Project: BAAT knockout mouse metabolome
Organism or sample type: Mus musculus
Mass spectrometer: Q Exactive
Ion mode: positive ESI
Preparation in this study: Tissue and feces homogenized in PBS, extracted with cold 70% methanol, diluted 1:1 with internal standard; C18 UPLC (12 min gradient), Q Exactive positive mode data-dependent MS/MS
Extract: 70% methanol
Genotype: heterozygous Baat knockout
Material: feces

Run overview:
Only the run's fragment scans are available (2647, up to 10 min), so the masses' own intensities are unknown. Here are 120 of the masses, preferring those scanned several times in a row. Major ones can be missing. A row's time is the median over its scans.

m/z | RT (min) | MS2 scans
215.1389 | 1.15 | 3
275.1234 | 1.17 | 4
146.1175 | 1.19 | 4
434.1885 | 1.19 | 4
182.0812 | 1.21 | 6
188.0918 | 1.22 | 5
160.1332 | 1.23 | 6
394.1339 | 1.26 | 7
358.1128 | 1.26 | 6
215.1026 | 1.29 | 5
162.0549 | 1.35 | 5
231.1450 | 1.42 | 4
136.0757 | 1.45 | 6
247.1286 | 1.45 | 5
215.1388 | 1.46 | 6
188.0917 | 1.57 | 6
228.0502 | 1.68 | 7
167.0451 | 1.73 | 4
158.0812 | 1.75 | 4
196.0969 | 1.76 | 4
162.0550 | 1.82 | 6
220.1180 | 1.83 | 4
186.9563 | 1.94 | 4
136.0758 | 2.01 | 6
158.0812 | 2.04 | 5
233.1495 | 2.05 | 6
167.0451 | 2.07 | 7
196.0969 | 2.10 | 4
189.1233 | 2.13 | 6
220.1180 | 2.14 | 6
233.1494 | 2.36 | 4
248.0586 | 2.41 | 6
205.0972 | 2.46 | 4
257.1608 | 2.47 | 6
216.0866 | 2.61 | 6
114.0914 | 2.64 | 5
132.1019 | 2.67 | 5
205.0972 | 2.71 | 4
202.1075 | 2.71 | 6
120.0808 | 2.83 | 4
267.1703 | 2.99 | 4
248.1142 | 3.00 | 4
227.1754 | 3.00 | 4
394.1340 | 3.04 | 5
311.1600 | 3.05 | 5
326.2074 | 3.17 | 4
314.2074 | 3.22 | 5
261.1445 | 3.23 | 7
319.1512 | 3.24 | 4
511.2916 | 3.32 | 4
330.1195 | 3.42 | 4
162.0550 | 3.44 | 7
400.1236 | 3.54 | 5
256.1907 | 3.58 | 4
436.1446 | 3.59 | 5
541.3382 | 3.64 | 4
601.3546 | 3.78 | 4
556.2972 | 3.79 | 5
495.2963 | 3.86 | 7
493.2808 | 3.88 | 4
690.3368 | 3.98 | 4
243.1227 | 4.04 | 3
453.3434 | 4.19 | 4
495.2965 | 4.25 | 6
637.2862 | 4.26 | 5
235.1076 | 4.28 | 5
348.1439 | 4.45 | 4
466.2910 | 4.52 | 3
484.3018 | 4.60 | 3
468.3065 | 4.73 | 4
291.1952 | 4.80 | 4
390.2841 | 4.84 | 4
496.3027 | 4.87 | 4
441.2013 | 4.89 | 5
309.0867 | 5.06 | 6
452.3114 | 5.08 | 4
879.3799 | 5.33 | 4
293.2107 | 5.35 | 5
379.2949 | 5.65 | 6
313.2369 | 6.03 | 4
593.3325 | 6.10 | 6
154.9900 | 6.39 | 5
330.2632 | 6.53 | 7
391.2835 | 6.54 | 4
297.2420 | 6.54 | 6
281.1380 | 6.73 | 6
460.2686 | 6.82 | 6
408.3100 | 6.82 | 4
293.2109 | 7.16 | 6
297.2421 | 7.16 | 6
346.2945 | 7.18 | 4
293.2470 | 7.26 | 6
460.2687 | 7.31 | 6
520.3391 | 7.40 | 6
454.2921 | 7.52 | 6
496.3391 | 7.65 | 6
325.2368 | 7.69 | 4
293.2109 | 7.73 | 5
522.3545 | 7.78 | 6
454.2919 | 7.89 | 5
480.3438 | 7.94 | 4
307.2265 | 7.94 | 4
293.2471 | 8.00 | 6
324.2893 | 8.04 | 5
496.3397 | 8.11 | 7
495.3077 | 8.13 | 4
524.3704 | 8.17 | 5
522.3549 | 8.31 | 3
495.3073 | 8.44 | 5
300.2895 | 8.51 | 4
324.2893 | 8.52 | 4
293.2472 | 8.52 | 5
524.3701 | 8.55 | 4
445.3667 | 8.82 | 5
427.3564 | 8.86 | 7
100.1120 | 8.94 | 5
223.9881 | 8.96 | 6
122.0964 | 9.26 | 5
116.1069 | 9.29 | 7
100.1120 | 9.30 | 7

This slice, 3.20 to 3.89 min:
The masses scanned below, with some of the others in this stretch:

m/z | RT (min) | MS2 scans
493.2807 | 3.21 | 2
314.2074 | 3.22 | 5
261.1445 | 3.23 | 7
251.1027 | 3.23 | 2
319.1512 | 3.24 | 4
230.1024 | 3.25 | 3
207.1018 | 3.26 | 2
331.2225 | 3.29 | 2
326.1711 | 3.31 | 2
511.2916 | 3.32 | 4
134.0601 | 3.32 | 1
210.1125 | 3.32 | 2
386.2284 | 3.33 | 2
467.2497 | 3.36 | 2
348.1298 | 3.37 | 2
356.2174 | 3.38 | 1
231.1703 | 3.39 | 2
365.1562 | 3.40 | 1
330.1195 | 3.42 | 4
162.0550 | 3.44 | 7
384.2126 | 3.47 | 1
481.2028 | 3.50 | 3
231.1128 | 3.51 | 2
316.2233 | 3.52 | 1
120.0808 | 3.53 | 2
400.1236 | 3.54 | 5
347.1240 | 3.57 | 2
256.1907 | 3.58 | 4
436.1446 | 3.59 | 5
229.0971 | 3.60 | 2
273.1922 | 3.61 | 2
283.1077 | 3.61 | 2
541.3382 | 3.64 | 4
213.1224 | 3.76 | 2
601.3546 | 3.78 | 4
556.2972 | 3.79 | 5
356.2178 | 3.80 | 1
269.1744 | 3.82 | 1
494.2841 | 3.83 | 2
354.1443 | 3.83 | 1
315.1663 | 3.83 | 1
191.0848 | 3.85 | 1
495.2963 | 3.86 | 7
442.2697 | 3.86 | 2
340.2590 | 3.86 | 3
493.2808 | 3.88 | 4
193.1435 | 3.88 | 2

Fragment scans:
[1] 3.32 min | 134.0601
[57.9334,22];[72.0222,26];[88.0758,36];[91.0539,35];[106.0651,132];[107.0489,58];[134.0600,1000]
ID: Likely formula C8H7NO ([M+H]+, ion C8H8NO+).
Candidates for C8H7NO [M+H]+, with the chance of each:
Isoindolin-1-one, OC1=NCc2ccccc21 16%
2,3-dihydroindol-5-one, O=C1C=CC2=NCCC2=C1 6%
2H-isoindol-5-ol, Oc1ccc2c[nH]cc2c1 4%
not listed 74%
Annotated peaks:
91.0539 C7H7+ loss of HNCO
106.0651 C7H8N+ loss of CO
107.0489 C7H7O+ loss of HCN
134.0600 precursor

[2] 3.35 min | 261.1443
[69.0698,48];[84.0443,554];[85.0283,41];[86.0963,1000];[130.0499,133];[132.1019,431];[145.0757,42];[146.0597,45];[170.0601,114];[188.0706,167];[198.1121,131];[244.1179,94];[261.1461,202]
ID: [M+H]+ of C11H20N2O5. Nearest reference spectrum gamma-Glutamylleucine, CC(C)CC(NC(=O)CCC(N)C(=O)O)C(=O)O; the fit is partial, so an isomer is as likely.
Annotated peaks:
84.0443 C4H6NO+
86.0963 C5H12N+
130.0499 C5H8NO3+
132.1019 C6H14NO2+
198.1121 C10H16NO3+ loss of CH5NO2
244.1179 C11H18NO5+ loss of NH3
261.1461 precursor

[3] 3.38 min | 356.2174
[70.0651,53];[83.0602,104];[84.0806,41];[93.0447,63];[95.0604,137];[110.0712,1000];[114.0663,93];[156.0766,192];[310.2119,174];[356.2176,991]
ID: Likely formula C17H29N3O5 ([M+H]+, ion C17H30N3O5+).
Annotated peaks:
70.0651 C4H8N+
83.0602 C4H7N2+
84.0806 C5H10N+
93.0447 C5H5N2+
95.0604 C5H7N2+
110.0712 C5H8N3+
114.0663 C4H8N3O+
156.0766 C6H10N3O2+
310.2119 C16H28N3O3+ loss of CH2O2
356.2176 precursor

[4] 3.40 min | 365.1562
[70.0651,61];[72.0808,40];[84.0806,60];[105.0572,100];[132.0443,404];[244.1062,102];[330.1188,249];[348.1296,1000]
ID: Ion formula C15H21N6O5+; adduct and structure open.
Annotated peaks:
70.0651 C4H8N+
72.0808 C4H10N+
84.0806 C5H10N+
105.0572 C7H7N+•
132.0443 C8H6NO+
244.1062 C11H12N6O+•
330.1188 C15H16N5O4+ loss of H2O + NH3
348.1296 C15H18N5O5+ loss of NH3

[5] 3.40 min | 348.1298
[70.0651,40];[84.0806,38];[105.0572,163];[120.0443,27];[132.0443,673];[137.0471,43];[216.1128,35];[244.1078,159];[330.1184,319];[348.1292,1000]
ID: Ion formula C15H18N5O5+; adduct and structure open. This ion alone may not settle the call.
Annotated peaks:
70.0651 C4H8N+
84.0806 C5H10N+
105.0572 C7H7N+•
120.0443 C7H6NO+
132.0443 C8H6NO+
216.1128 C12H14N3O+
244.1078 C13H14N3O2+
330.1184 C15H16N5O4+ loss of H2O
348.1292 precursor

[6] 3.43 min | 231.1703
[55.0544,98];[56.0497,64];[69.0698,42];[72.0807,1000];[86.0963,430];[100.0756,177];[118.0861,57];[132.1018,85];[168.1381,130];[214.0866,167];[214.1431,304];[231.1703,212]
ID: Likely formula C11H22N2O3 ([M+H]+, ion C11H23N2O3+). Likely class: Carboxylic acids and derivatives.
Candidates for C11H22N2O3 [M+H]+, with the chance of each:
Valylleucine, CC(C)CC(NC(=O)C(N)C(C)C)C(=O)O 15%
ValylIsoleucine, CCC(C)C(NC(=O)C(N)C(C)C)C(=O)O 9%
not listed 76%
Annotated peaks:
55.0544 C4H7+
56.0497 C3H6N+
69.0698 C5H9+
72.0807 C4H10N+
86.0963 C5H12N+
100.0756 C5H10NO+
118.0861 C5H12NO2+
132.1018 C6H14NO2+ loss of C5H9NO
168.1381 C10H18NO+ loss of CH5NO2
214.1431 C11H20NO3+ loss of NH3
231.1703 precursor

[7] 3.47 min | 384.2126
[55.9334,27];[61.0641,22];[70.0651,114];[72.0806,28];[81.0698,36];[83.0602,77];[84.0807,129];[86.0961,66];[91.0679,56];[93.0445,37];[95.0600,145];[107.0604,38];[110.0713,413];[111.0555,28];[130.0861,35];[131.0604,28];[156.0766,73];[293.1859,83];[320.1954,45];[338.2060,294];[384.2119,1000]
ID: Likely formula C18H29N3O6 ([M+H]+, ion C18H30N3O6+).
Candidates for C18H29N3O6 [M+H]+, with the chance of each:
O=C(O)CCCCCCCCCC(O)C(=O)NC(Cc1cnc[nH]1)C(=O)O (in silico) 12%
O=C(CCCCCCCC(=O)OCCCO)NC(Cc1c[nH]cn1)C(=O)O (in silico) 3%
not listed 85%
Annotated peaks:
61.0641 C3H9O+
70.0651 C4H8N+
72.0806 C4H10N+
81.0698 C6H9+
83.0602 C4H7N2+
84.0807 C5H10N+
86.0961 C5H12N+
93.0445 C5H5N2+
95.0600 C5H7N2+
107.0604 C6H7N2+
110.0713 C5H8N3+
111.0555 C5H7N2O+
130.0861 C6H12NO2+
131.0604 C8H7N2+
156.0766 C6H10N3O2+
293.1859 C16H25N2O3+ loss of C2H5NO3
338.2060 C17H28N3O4+ loss of CH2O2
384.2119 precursor

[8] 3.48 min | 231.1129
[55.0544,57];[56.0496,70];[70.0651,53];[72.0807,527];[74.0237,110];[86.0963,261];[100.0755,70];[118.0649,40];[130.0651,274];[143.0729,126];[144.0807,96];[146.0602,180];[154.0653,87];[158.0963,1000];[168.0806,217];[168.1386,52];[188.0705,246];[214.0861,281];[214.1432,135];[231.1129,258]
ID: Level 3: C13H14N2O2 | [M+H]+ | Tetrahydroharman-3-carboxylic acid or isomer | CC1NC(C(=O)O)Cc2c1[nH]c1ccccc21.
Annotated peaks:
56.0496 C3H6N+
74.0237 C2H4NO2+
118.0649 C8H8N+
130.0651 C9H8N+
143.0729 C10H9N+•
144.0807 C10H10N+ loss of C3H5NO2
146.0602 C9H8NO+ loss of C4H7NO
154.0653 C11H8N+ loss of C2H7NO2
158.0963 C11H12N+ loss of C2H3NO2
168.0806 C12H10N+ loss of CH5NO2
188.0705 C11H10NO2+ loss of C2H5N
214.0861 C13H12NO2+ loss of NH3
231.1129 precursor

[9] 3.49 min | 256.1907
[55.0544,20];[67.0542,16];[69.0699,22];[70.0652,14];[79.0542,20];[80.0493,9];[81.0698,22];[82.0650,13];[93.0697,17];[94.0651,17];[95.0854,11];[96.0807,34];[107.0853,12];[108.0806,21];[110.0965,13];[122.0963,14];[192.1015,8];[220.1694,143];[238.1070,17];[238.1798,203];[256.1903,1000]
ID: Ion formula C14H26NO3+; adduct and structure open.
Annotated peaks:
55.0544 C4H7+
67.0542 C5H7+
69.0699 C5H9+
70.0652 C4H8N+
79.0542 C6H7+
80.0493 C5H6N+
81.0698 C6H9+
82.0650 C5H8N+
93.0697 C7H9+
94.0651 C6H8N+
95.0854 C7H11+
96.0807 C6H10N+
107.0853 C8H11+
108.0806 C7H10N+
110.0965 C7H12N+
122.0963 C8H12N+
220.1694 C14H22NO+ loss of 2 H2O
238.1798 C14H24NO2+ loss of H2O
256.1903 precursor

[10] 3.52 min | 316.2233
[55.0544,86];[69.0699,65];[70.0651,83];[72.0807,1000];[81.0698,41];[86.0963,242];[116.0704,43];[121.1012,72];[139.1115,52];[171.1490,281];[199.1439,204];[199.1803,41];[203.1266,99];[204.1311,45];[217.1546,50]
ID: Likely formula C15H29N3O4 ([M+H]+, ion C15H30N3O4+).
Annotated peaks:
55.0544 C4H7+
69.0699 C5H9+
70.0651 C4H8N+
72.0807 C4H10N+
81.0698 C6H9+
86.0963 C5H12N+
116.0704 C5H10NO2+
121.1012 C9H13+
139.1115 C9H15O+
171.1490 C9H19N2O+
199.1439 C10H19N2O2+
199.1803 C11H23N2O+
217.1546 C10H21N2O3+ loss of C5H9NO

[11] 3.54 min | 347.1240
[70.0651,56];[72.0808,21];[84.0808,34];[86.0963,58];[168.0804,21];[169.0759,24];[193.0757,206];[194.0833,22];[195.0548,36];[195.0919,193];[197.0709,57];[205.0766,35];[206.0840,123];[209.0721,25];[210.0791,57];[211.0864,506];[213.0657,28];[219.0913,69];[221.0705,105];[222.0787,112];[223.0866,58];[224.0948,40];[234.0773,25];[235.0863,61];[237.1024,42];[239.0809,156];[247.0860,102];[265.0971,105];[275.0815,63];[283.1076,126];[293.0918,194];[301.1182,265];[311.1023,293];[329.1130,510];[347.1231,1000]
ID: Likely formula C17H18N2O6 ([M+H]+, ion C17H19N2O6+).
Candidates for C17H18N2O6 [M+H]+, with the chance of each:
O=C(O)c1cc2c([nH]c3ccccc32)c(C(O)CC(O)C(O)CO)n1 (in silico) 18%
not listed 82%
Annotated peaks:
70.0651 C4H8N+
72.0808 C4H10N+
84.0808 C5H10N+
86.0963 C5H12N+
168.0804 C12H10N+
169.0759 C11H9N2+
193.0757 C13H9N2+
195.0548 C12H7N2O+
195.0919 C13H11N2+
197.0709 C12H9N2O+
205.0766 C14H9N2+
206.0840 C14H10N2+•
210.0791 C13H10N2O+•
211.0864 C13H11N2O+
213.0657 C12H9N2O2+
219.0913 C15H11N2+
221.0705 C14H9N2O+
222.0787 C14H10N2O+•
223.0866 C14H11N2O+
235.0863 C15H11N2O+
237.1024 C15H13N2O+
239.0809 C14H11N2O2+
247.0860 C16H11N2O+
265.0971 C16H13N2O2+
275.0815 C17H11N2O2+
283.1076 C16H15N2O3+ loss of CH2O2 + H2O
293.0918 C17H13N2O3+ loss of 3 H2O
301.1182 C16H17N2O4+ loss of CH2O2
311.1023 C17H15N2O4+ loss of 2 H2O
329.1130 C17H17N2O5+ loss of H2O
347.1231 precursor

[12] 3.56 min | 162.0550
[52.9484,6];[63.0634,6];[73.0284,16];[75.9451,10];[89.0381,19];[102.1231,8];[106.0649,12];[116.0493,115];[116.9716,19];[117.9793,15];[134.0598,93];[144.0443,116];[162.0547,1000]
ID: Likely formula C9H7NO2 ([M+H]+, ion C9H8NO2+).
Candidates for C9H7NO2 [M+H]+, with the chance of each:
Quinoline-4,8-diol, Oc1ccnc2c(O)cccc12 6%
quinoline-2,6-diol, Oc1ccc2nc(O)ccc2c1 5%
1,5-isoquinolinediol, O=c1[nH]ccc2c(O)cccc12 4%
4,6-Dihydroxyquinoline, O=c1cc[nH]c2ccc(O)cc12 4%
not listed 81%
Annotated peaks:
73.0284 C3H5O2+ loss of C6H3N
89.0381 C7H5+ loss of C2H3NO2
106.0649 C7H8N+ loss of C2O2
116.0493 C8H6N+ loss of CH2O2
134.0598 C8H8NO+ loss of CO
144.0443 C9H6NO+ loss of H2O
162.0547 precursor

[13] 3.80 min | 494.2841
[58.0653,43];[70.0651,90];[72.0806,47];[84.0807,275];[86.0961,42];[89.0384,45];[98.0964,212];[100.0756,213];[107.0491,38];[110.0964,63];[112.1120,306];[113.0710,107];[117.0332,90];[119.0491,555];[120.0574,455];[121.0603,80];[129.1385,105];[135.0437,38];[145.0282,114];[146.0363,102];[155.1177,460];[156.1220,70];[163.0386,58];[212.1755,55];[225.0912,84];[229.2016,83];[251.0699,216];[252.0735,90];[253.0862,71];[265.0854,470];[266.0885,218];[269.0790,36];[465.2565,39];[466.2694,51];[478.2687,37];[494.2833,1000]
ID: Ion formula probably C28H37N4O4+. What was isolated is the M+1 isotope of that ion.

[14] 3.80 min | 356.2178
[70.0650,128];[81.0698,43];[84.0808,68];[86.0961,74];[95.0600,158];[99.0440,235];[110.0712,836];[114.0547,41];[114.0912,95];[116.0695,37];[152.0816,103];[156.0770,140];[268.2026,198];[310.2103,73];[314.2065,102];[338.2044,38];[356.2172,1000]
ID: [M+H]+ of C17H29N3O5, probably N(alpha)-acetyl-N(tele)-(1,4-dihydroxynonan-3-yl)-histidine, CCCCCC(O)C(CCO)n1cnc(CC(NC(C)=O)C(=O)O)c1.
Candidates for C17H29N3O5 [M+H]+, with the chance of each:
N(alpha)-acetyl-N(tele)-(1,4-dihydroxynonan-3-yl)-histidine, CCCCCC(O)C(CCO)n1cnc(CC(NC(C)=O)C(=O)O)c1 77%
not listed 23%
Annotated peaks:
70.0650 C4H8N+
81.0698 C6H9+
84.0808 C5H10N+
86.0961 C5H12N+
95.0600 C5H7N2+
99.0440 C5H7O2+
110.0712 C5H8N3+ histidine immonium
114.0547 C5H8NO2+
114.0912 C6H12NO+
116.0695 C5H10NO2+
152.0816 C7H10N3O+
156.0770 C6H10N3O2+
268.2026 C14H26N3O2+ loss of C3H4O3
314.2065 C15H28N3O4+ loss of C2H2O
356.2172 precursor

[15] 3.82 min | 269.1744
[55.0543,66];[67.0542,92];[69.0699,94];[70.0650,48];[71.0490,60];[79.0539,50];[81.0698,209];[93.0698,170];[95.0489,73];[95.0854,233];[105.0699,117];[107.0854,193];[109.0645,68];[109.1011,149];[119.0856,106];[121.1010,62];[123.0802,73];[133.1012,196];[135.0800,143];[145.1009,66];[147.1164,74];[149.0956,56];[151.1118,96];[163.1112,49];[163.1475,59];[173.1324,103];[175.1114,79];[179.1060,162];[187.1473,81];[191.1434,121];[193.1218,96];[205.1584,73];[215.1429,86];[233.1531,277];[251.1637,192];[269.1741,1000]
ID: Losses from the precursor: H2O to 251.1637, 2 H2O to 233.1531, 3 H2O to 215.1429, CH2O2 + H2O to 205.1584. By mass alone: 163.1475 C12H19+, 163.1112 C11H15O+, 151.1118 C10H15O+, 149.0956 C10H13O+, 147.1164 C11H15+, 135.0800 C9H11O+, 133.1012 C10H13+, 123.0802 C8H11O+, 121.1010 C9H13+, 119.0856 C9H11+, 109.1011 C8H13+, 109.0645 C7H9O+, 107.0854 C8H11+, 105.0699 C8H9+, 95.0854 C7H11+, 95.0489 C6H7O+, 93.0698 C7H9+, 81.0698 C6H9+, 79.0539 C6H7+, 71.0490 C4H7O+, 70.0650 C4H8N+, 69.0699 C5H9+, 67.0542 C5H7+, 55.0543 C4H7+.

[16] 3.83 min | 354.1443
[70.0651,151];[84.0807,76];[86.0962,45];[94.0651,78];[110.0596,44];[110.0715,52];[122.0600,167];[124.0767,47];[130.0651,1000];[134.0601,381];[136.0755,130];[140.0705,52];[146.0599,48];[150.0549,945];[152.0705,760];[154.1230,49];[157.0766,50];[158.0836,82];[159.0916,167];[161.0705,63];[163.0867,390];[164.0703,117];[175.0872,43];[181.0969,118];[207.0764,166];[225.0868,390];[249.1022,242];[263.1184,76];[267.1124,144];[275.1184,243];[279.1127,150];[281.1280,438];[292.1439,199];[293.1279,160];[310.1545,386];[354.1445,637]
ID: Likely formula C19H19N3O4 ([M+H]+, ion C19H20N3O4+).
Candidates for C19H19N3O4 [M+H]+, with the chance of each:
Cc1ncc(CO)c(C2NC(C(=O)O)Cc3c2[nH]c2ccccc32)c1O 46%
Cc1ncc(CO)c(C=NC(Cc2c[nH]c3ccccc23)C(=O)O)c1O 9%
O=C(O)C1=CC(=CC=NC(Cc2c[nH]c3ccccc23)C(=O)O)CCN1 3%
not listed 42%
Annotated peaks:
70.0651 C4H8N+
84.0807 C5H10N+
86.0962 C5H12N+
94.0651 C6H8N+
110.0596 C6H8NO+
110.0715 C5H8N3+
122.0600 C7H8NO+
130.0651 C9H8N+
134.0601 C8H8NO+
136.0755 C8H10NO+
140.0705 C7H10NO2+
146.0599 C9H8NO+
150.0549 C8H8NO2+
152.0705 C8H10NO2+
157.0766 C10H9N2+
159.0916 C10H11N2+
161.0705 C9H9N2O+
163.0867 C9H11N2O+
164.0703 C9H10NO2+
175.0872 C10H11N2O+
181.0969 C9H13N2O2+
207.0764 C10H11N2O3+
225.0868 C10H13N2O4+
249.1022 C16H13N2O+
263.1184 C17H15N2O+ loss of C2H5NO3
267.1124 C16H15N2O2+ loss of C3H5NO2
275.1184 C18H15N2O+ loss of CH5NO3
279.1127 C17H15N2O2+ loss of C2H5NO2
281.1280 C17H17N2O2+ loss of C2H3NO2
292.1439 C18H18N3O+ loss of CH2O3
293.1279 C18H17N2O2+ loss of CH3NO2
310.1545 C18H20N3O2+ loss of CO2
354.1445 precursor

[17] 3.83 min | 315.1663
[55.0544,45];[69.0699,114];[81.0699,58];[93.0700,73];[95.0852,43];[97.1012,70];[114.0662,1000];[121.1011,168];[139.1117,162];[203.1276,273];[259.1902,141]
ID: Ion formula probably C13H23N4O5+. The call may need more than this one scan.
Annotated peaks:
55.0544 C4H7+
69.0699 C5H9+
81.0699 C6H9+
93.0700 C7H9+
95.0852 C7H11+
97.1012 C7H13+
114.0662 C4H8N3O+
121.1011 C9H13+
139.1117 C9H15O+
203.1276 C10H19O4+

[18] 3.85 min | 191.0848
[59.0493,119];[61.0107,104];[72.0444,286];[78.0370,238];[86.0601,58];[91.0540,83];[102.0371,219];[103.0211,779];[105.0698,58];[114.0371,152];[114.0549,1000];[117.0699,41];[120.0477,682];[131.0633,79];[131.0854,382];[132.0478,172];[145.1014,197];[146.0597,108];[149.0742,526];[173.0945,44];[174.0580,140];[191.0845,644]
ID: Likely formula C7H14N2O2S ([M+H]+, ion C7H15N2O2S+). Likely class: Carboxylic acids and derivatives.
Candidates for C7H14N2O2S [M+H]+, with the chance of each:
S-[2-(3-aminopropanoylamino)ethyl] ethanethioate, CC(=O)SCCNC(=O)CCN 38%
CC(=O)NCCC(=O)SCCN (in silico) 4%
not listed 58%
Annotated peaks:
59.0493 C3H7O+
61.0107 C2H5S+
72.0444 C3H6NO+
78.0370 C2H8NS+
86.0601 C4H8NO+
91.0540 C7H7+
102.0371 C4H8NS+ loss of C3H7NO2
103.0211 C4H7OS+ loss of C3H8N2O
114.0371 C5H8NS+ loss of C2H7NO2
114.0549 C5H8NO2+ loss of C2H7NS
120.0477 C4H10NOS+ loss of C3H5NO
131.0633 C5H11N2S+ loss of C2H4O2
132.0478 C5H10NOS+ loss of C2H5NO
149.0742 C5H13N2OS+ loss of C2H2O
174.0580 C7H12NO2S+ loss of NH3
191.0845 precursor

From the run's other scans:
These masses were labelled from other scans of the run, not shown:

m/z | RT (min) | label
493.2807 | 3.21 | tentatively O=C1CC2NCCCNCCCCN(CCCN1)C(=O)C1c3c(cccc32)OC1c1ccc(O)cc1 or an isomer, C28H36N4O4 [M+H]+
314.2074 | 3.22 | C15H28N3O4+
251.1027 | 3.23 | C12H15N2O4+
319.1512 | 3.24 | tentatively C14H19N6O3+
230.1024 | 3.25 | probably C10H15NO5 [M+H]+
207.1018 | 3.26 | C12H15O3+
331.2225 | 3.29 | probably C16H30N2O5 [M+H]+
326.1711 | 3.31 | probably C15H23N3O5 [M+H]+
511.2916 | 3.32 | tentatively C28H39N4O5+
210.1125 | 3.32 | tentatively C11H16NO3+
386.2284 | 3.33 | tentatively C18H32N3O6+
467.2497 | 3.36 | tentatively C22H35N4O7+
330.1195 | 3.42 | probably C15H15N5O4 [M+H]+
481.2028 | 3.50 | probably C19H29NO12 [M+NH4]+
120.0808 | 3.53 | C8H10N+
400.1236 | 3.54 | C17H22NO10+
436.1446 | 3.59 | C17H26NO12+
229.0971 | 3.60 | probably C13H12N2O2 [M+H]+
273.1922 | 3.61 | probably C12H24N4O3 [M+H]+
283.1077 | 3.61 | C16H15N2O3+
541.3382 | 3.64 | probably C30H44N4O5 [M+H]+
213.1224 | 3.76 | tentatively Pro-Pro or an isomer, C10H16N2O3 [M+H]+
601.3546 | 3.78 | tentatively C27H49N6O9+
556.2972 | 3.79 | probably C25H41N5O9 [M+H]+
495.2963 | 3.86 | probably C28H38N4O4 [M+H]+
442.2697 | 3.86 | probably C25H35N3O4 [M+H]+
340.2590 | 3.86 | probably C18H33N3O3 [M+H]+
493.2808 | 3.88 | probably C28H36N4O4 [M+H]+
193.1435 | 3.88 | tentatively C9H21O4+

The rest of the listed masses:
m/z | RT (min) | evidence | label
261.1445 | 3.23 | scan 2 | tentatively gamma-Glutamylleucine or an isomer, C11H20N2O5 [M+H]+
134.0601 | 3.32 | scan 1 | probably C8H7NO [M+H]+
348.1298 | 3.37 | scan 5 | probably C15H18N5O5+
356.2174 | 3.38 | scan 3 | probably C17H29N3O5 [M+H]+
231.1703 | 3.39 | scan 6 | probably C11H22N2O3 [M+H]+
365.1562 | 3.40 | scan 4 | C15H21N6O5+
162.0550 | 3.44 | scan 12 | probably C9H7NO2 [M+H]+
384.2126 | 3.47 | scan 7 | probably C18H29N3O6 [M+H]+
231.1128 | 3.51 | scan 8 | tentatively Tetrahydroharman-3-carboxylic acid or an isomer, C13H14N2O2 [M+H]+
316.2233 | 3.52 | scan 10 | probably C15H29N3O4 [M+H]+
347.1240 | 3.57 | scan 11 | probably C17H18N2O6 [M+H]+
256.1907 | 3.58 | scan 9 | C14H26NO3+
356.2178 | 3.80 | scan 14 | likely N(alpha)-acetyl-N(tele)-(1,4-dihydroxynonan-3-yl)-histidine, C17H29N3O5 [M+H]+
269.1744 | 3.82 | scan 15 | no label
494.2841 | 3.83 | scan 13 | perhaps an isotope peak of C28H37N4O4+
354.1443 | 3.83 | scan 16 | probably C19H19N3O4 [M+H]+
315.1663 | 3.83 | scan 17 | tentatively C13H23N4O5+
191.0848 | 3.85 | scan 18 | probably C7H14N2O2S [M+H]+